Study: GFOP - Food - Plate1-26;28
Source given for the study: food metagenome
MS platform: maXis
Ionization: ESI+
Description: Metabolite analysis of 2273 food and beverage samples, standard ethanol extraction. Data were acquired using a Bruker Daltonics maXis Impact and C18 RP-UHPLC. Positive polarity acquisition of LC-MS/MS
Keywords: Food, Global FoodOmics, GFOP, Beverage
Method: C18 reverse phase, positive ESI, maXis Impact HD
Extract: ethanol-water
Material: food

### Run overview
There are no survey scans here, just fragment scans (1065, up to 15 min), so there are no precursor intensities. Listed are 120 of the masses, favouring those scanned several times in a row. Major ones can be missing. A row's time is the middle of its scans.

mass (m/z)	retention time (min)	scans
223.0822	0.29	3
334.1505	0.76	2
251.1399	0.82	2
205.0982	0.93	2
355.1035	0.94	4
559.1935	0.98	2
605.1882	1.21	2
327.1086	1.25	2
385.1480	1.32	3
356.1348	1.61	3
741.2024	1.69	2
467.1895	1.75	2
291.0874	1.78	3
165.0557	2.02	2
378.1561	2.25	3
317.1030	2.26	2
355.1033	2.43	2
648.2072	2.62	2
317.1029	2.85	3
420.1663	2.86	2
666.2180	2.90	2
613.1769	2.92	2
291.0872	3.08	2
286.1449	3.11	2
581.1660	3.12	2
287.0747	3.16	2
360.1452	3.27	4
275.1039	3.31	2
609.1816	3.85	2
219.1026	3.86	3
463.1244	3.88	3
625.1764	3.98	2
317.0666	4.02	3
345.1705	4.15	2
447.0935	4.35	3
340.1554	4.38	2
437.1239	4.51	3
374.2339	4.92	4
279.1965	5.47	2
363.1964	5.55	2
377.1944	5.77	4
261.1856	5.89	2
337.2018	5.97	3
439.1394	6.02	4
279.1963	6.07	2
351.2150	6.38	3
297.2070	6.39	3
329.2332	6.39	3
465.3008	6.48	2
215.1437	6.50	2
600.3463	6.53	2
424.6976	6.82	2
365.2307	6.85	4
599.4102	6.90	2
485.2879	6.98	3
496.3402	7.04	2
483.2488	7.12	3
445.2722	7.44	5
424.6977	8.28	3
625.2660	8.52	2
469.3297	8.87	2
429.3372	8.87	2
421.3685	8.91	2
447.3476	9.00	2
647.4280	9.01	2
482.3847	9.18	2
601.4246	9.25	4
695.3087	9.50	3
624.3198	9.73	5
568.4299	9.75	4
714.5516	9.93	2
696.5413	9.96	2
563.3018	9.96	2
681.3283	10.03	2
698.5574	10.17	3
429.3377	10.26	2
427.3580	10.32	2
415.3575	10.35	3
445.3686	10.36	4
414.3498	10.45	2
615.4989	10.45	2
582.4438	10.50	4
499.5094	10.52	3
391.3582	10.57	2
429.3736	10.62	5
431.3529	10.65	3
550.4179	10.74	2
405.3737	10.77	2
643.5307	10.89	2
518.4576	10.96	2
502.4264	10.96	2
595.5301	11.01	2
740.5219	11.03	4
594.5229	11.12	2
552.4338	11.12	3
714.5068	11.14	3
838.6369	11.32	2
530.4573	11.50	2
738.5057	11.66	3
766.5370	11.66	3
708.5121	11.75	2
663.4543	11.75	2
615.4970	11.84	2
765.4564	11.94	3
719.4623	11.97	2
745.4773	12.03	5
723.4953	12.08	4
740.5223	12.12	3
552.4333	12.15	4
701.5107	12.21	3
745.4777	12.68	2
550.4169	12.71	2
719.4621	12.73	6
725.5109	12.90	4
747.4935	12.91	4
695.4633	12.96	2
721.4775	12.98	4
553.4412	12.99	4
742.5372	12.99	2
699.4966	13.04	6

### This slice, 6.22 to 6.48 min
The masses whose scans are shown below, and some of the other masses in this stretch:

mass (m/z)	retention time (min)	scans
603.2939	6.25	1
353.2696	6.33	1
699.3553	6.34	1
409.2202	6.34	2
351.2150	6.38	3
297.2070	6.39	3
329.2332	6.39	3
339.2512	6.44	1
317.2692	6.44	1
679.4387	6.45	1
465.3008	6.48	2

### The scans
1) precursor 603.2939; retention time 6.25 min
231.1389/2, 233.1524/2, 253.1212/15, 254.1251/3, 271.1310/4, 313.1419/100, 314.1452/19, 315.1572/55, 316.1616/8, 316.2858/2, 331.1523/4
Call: Best ion formula, uncertain: C34H44NaO8+. (p = 0.79).
Assigned peaks:
  m/z 315.1572 C17H24NaO4+
  m/z 313.1419 C17H22NaO4+
  m/z 271.1310 C15H20NaO3+
  m/z 253.1212 C15H18NaO2+

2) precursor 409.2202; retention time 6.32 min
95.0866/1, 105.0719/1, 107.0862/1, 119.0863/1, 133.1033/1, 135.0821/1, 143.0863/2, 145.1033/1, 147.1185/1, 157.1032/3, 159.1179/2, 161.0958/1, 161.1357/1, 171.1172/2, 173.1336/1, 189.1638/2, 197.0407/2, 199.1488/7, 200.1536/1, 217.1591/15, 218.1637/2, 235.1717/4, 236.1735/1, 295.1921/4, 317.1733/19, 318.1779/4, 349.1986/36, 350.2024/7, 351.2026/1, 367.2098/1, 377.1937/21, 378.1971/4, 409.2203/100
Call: Precursor loses CH4O to 377.1937, C2H4O2 to 349.1986. Low-mass fragments fit 159.1179 C12H15+, 143.0863 C11H11+.

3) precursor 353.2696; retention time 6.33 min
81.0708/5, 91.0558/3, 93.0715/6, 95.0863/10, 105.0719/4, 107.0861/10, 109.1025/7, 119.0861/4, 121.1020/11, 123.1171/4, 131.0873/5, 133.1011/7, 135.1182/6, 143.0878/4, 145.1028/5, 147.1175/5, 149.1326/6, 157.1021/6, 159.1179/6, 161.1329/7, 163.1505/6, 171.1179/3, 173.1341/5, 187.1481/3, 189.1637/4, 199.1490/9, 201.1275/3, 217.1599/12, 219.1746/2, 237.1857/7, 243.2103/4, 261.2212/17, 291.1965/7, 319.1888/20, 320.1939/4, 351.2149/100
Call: Ion C21H37O4+, likely [M+H]+ of C21H36O4; structure open. Some main peaks are unassigned, so the spectrum may be mixed.

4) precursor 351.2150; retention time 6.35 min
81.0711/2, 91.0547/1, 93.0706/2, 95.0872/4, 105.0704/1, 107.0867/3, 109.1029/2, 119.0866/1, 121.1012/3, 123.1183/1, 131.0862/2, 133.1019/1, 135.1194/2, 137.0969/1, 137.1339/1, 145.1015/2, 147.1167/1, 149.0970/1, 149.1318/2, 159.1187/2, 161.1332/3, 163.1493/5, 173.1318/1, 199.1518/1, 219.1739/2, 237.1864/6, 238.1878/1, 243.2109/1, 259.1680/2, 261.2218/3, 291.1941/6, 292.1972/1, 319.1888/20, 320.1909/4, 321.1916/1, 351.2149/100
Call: Best ion formula, uncertain: C18H32NaO5+. (p = 0.67).
Assigned peaks:
  m/z 351.2149 C18H32NaO5+ precursor
  m/z 319.1888 C17H28NaO4+
  m/z 291.1941 C16H28NaO3+
  m/z 259.1680 C15H24NaO2+
  m/z 237.1864 C15H25O2+
  m/z 219.1739 C13H24NaO+
  m/z 163.1493 C12H19+
  m/z 161.1332 C12H17+
  m/z 159.1187 C12H15+
  m/z 149.0970 C10H13O+
  m/z 145.1015 C11H13+
  m/z 137.1339 C10H17+
  m/z 137.0969 C9H13O+
  m/z 133.1019 C10H13+
  m/z 131.0862 C10H11+
  m/z 123.1183 C9H15+
  m/z 121.1012 C9H13+
  m/z 119.0866 C9H11+
  m/z 107.0867 C8H11+
  m/z 105.0704 C8H9+
  m/z 93.0706 C7H9+
  m/z 81.0711 C6H9+

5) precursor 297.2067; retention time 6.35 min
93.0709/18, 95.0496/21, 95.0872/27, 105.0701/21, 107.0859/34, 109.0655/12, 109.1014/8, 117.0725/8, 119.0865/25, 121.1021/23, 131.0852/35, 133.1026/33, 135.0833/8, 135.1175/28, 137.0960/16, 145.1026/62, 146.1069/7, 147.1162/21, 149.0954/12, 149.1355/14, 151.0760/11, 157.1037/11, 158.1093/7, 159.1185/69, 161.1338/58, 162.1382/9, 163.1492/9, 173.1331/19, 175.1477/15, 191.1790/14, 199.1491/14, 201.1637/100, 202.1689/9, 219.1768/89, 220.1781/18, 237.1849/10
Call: Ion formula C17H29O4+; adduct and structure open. (p = 0.99).
Assigned peaks:
  m/z 219.1768 C15H23O+
  m/z 199.1491 C15H19+
  m/z 163.1492 C12H19+
  m/z 161.1338 C12H17+
  m/z 159.1185 C12H15+
  m/z 151.0760 C9H11O2+
  m/z 145.1026 C11H13+
  m/z 137.0960 C9H13O+
  m/z 135.1175 C10H15+
  m/z 133.1026 C10H13+
  m/z 121.1021 C9H13+
  m/z 119.0865 C9H11+
  m/z 109.1014 C8H13+
  m/z 109.0655 C7H9O+
  m/z 107.0859 C8H11+
  m/z 105.0701 C8H9+
  m/z 95.0496 C6H7O+
  m/z 93.0709 C7H9+

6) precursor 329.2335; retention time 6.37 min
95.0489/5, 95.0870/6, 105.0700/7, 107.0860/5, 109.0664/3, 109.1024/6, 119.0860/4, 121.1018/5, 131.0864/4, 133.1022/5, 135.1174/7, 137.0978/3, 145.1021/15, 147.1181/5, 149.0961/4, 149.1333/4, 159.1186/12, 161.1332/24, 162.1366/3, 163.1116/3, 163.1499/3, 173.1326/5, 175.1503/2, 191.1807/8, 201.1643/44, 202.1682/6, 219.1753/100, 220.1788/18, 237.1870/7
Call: Ion C18H33O5+, likely [M+H]+ of C18H32O5; structure open. (p = 0.77).
Assigned peaks:
  m/z 237.1870 C15H25O2+
  m/z 219.1753 C15H23O+
  m/z 201.1643 C15H21+
  m/z 191.1807 C14H23+
  m/z 173.1326 C13H17+
  m/z 161.1332 C12H17+
  m/z 159.1186 C12H15+
  m/z 147.1181 C11H15+
  m/z 145.1021 C11H13+
  m/z 135.1174 C10H15+
  m/z 133.1022 C10H13+
  m/z 131.0864 C10H11+
  m/z 121.1018 C9H13+
  m/z 119.0860 C9H11+
  m/z 109.1024 C8H13+
  m/z 107.0860 C8H11+
  m/z 105.0700 C8H9+
  m/z 95.0870 C7H11+
  m/z 95.0489 C6H7O+

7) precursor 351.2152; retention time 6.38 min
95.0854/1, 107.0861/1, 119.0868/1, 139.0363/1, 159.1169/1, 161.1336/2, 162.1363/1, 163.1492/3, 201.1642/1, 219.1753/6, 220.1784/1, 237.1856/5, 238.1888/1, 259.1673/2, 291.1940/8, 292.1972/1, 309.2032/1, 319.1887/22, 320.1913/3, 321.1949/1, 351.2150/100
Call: Comes out with scan 6, and the two masses fit one molecule, C18H32O5, as [M+H]+ there and [M+Na]+ here. That would make the ion C18H32NaO5+.
Assigned peaks:
  m/z 351.2150 C18H32NaO5+ precursor
  m/z 319.1887 C17H28NaO4+
  m/z 291.1940 C16H28NaO3+
  m/z 259.1673 C15H24NaO2+
  m/z 237.1856 C15H25O2+
  m/z 219.1753 C15H23O+
  m/z 201.1642 C15H21+
  m/z 163.1492 C12H19+
  m/z 161.1336 C12H17+

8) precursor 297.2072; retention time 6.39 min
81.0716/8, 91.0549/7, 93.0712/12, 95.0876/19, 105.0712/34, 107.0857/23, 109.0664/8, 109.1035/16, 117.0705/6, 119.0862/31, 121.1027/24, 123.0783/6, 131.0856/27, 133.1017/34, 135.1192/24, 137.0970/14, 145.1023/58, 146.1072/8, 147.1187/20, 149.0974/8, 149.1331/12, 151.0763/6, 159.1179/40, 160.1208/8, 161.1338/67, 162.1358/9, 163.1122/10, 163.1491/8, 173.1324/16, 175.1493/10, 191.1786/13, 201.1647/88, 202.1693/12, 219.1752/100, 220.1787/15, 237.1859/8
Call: Ion formula C17H29O4+; adduct and structure open. (p = 0.99).
Assigned peaks:
  m/z 237.1859 C15H25O2+
  m/z 219.1752 C15H23O+
  m/z 201.1647 C15H21+
  m/z 175.1493 C13H19+
  m/z 163.1491 C12H19+
  m/z 163.1122 C11H15O+
  m/z 161.1338 C12H17+
  m/z 159.1179 C12H15+
  m/z 151.0763 C9H11O2+
  m/z 149.1331 C11H17+
  m/z 149.0974 C10H13O+
  m/z 147.1187 C11H15+
  m/z 145.1023 C11H13+
  m/z 137.0970 C9H13O+
  m/z 133.1017 C10H13+
  m/z 131.0856 C10H11+
  m/z 121.1027 C9H13+
  m/z 119.0862 C9H11+
  m/z 117.0705 C9H9+
  m/z 109.0664 C7H9O+
  m/z 107.0857 C8H11+
  m/z 105.0712 C8H9+
  m/z 93.0712 C7H9+
  m/z 91.0549 C7H7+

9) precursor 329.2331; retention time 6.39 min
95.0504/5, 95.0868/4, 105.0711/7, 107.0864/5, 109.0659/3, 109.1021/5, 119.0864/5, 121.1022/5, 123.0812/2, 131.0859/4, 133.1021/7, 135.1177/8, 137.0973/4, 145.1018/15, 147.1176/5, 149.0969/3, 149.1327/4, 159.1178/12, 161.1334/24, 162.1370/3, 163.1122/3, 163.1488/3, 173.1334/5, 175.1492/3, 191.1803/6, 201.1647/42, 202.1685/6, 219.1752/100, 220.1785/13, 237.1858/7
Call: Ion C18H33O5+, likely [M+H]+ of C18H32O5; structure open. (p = 0.77).
Assigned peaks:
  m/z 237.1858 C15H25O2+
  m/z 219.1752 C15H23O+
  m/z 201.1647 C15H21+
  m/z 191.1803 C14H23+
  m/z 173.1334 C13H17+
  m/z 161.1334 C12H17+
  m/z 159.1178 C12H15+
  m/z 149.1327 C11H17+
  m/z 147.1176 C11H15+
  m/z 145.1018 C11H13+
  m/z 135.1177 C10H15+
  m/z 133.1021 C10H13+
  m/z 131.0859 C10H11+
  m/z 121.1022 C9H13+
  m/z 119.0864 C9H11+
  m/z 109.1021 C8H13+
  m/z 107.0864 C8H11+
  m/z 105.0711 C8H9+
  m/z 95.0868 C7H11+
  m/z 95.0504 C6H7O+

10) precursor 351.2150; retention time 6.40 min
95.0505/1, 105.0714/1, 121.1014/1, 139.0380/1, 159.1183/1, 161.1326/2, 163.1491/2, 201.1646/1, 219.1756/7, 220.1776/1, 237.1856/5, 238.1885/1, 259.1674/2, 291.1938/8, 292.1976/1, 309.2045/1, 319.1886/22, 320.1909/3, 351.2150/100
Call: Comes out with scan 6, and the two masses fit one molecule, C18H32O5, as [M+H]+ there and [M+Na]+ here. The ion is then C18H32NaO5+.
Assigned peaks:
  m/z 351.2150 C18H32NaO5+ precursor
  m/z 319.1886 C17H28NaO4+
  m/z 291.1938 C16H28NaO3+
  m/z 259.1674 C15H24NaO2+
  m/z 237.1856 C15H25O2+
  m/z 219.1756 C15H23O+
  m/z 201.1646 C15H21+
  m/z 163.1491 C12H19+
  m/z 161.1326 C12H17+

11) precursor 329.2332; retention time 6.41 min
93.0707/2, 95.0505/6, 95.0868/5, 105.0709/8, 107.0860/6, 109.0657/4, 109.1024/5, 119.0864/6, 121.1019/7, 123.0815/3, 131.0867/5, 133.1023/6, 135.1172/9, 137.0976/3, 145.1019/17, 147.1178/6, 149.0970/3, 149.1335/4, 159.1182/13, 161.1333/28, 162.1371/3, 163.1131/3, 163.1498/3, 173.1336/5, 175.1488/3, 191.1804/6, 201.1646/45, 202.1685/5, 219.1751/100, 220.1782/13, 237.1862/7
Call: Ion C18H33O5+, likely [M+H]+ of C18H32O5; structure open. (p = 0.77).
Assigned peaks:
  m/z 237.1862 C15H25O2+
  m/z 219.1751 C15H23O+
  m/z 201.1646 C15H21+
  m/z 191.1804 C14H23+
  m/z 173.1336 C13H17+
  m/z 161.1333 C12H17+
  m/z 159.1182 C12H15+
  m/z 147.1178 C11H15+
  m/z 145.1019 C11H13+
  m/z 135.1172 C10H15+
  m/z 133.1023 C10H13+
  m/z 131.0867 C10H11+
  m/z 121.1019 C9H13+
  m/z 119.0864 C9H11+
  m/z 109.1024 C8H13+
  m/z 107.0860 C8H11+
  m/z 105.0709 C8H9+
  m/z 95.0868 C7H11+
  m/z 95.0505 C6H7O+

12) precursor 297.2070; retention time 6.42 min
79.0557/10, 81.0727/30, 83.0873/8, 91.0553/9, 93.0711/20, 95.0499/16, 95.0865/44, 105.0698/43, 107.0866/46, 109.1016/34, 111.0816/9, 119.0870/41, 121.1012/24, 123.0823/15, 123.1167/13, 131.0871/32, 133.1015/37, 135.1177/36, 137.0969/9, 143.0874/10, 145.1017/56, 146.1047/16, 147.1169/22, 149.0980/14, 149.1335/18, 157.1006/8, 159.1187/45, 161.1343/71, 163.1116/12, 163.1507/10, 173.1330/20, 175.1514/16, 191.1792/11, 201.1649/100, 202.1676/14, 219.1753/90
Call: Ion formula C17H29O4+; adduct and structure open. (p = 0.99).
Assigned peaks:
  m/z 219.1753 C15H23O+
  m/z 201.1649 C15H21+
  m/z 161.1343 C12H17+
  m/z 159.1187 C12H15+
  m/z 149.1335 C11H17+
  m/z 149.0980 C10H13O+
  m/z 147.1169 C11H15+
  m/z 145.1017 C11H13+
  m/z 143.0874 C11H11+
  m/z 137.0969 C9H13O+
  m/z 135.1177 C10H15+
  m/z 133.1015 C10H13+
  m/z 131.0871 C10H11+
  m/z 123.1167 C9H15+
  m/z 121.1012 C9H13+
  m/z 119.0870 C9H11+
  m/z 111.0816 C7H11O+
  m/z 109.1016 C8H13+
  m/z 107.0866 C8H11+
  m/z 105.0698 C8H9+
  m/z 95.0865 C7H11+
  m/z 95.0499 C6H7O+
  m/z 93.0711 C7H9+
  m/z 91.0553 C7H7+
  m/z 79.0557 C6H7+

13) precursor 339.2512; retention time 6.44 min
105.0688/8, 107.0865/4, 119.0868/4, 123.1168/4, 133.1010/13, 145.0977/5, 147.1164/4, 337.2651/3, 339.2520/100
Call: Ion C18H36NaO4+, likely [M+Na]+ of C18H36O4; structure open. (p = 0.91). Likely class: Fatty Acyls. This ion alone may not settle the call.
Assigned peaks:
  m/z 339.2520 C18H36NaO4+ precursor
  m/z 133.1010 C10H13+
  m/z 123.1168 C9H15+
  m/z 119.0868 C9H11+
  m/z 107.0865 C8H11+

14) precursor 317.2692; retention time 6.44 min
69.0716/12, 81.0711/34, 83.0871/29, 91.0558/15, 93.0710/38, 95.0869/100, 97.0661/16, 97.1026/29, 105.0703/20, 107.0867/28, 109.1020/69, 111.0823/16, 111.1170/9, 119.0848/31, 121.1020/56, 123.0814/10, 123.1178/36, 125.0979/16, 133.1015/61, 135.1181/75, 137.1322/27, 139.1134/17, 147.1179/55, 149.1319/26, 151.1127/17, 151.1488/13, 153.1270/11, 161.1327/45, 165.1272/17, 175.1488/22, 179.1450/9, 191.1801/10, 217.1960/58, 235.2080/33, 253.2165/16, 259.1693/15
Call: Elutes with scan 13, and the two masses fit one molecule, C18H36O4, as [M+Na]+ there and [M+H]+ here. That would make the ion C18H37O4+.
Structure candidates for C18H36O4 [M+H]+, most likely first:
  9,18-dihydroxyoctadecanoic acid, O=C(O)CCCCCCCC(O)CCCCCCCCCO 0.09
  11,18-dihydroxyoctadecanoic acid, O=C(O)CCCCCCCCCC(O)CCCCCCCO 0.07
  10,18-dihydroxyoctadecanoic acid, O=C(O)CCCCCCCCC(O)CCCCCCCCO 0.06
  none of these 0.78
Assigned peaks:
  m/z 253.2165 C16H29O2+
  m/z 235.2080 C16H27O+
  m/z 217.1960 C16H25+
  m/z 161.1327 C12H17+
  m/z 151.1488 C11H19+
  m/z 151.1127 C10H15O+
  m/z 147.1179 C11H15+
  m/z 139.1134 C9H15O+
  m/z 135.1181 C10H15+
  m/z 133.1015 C10H13+
  m/z 123.1178 C9H15+
  m/z 123.0814 C8H11O+
  m/z 121.1020 C9H13+
  m/z 111.1170 C8H15+
  m/z 109.1020 C8H13+
  m/z 107.0867 C8H11+
  m/z 105.0703 C8H9+
  m/z 97.1026 C7H13+
  m/z 97.0661 C6H9O+
  m/z 95.0869 C7H11+
  m/z 93.0710 C7H9+
  m/z 91.0558 C7H7+
  m/z 81.0711 C6H9+

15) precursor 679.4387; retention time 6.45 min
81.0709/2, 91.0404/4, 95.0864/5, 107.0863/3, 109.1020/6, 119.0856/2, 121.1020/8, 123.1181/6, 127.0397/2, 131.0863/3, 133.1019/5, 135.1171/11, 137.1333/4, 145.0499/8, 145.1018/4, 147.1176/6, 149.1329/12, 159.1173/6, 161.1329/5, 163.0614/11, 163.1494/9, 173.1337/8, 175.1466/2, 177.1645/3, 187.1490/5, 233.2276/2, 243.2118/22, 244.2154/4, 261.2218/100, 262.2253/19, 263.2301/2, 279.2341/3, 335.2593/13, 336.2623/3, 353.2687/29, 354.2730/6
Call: Low-mass fragments fit 173.1337 C13H17+, 163.1494 C12H19+, 161.1329 C12H17+, 159.1173 C12H15+, 149.1329 C11H17+, 147.1176 C11H15+, 135.1171 C10H15+, 123.1181 C9H15+, 121.1020 C9H13+, 109.1020 C8H13+, 95.0864 C7H11+.

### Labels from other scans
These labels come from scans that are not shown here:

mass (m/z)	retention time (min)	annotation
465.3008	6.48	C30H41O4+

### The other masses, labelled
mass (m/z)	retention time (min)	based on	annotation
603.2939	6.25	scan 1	tentatively C34H44NaO8+
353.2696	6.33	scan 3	probably C21H36O4 [M+H]+ (the spectrum may be mixed)
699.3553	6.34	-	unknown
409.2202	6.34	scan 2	unknown
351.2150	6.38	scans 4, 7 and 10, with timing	probably [M+Na]+ of the molecule that gives 329.2332 (C18H32O5)
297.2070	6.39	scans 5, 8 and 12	C17H29O4+
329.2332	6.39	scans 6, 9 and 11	probably C18H32O5 [M+H]+
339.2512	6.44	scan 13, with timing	probably [M+Na]+ of the molecule that gives 317.2692 (C18H36O4)
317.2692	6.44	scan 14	probably C18H36O4 [M+H]+
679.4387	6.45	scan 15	unknown

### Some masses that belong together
- At 6.39 min, 2 masses probably come from one molecule, C18H32O5: 329.2332 [M+H]+ and 351.2150 [M+Na]+.
- At 6.44 min, 2 masses probably come from one molecule, C18H36O4: 317.2692 [M+H]+ and 339.2512 [M+Na]+.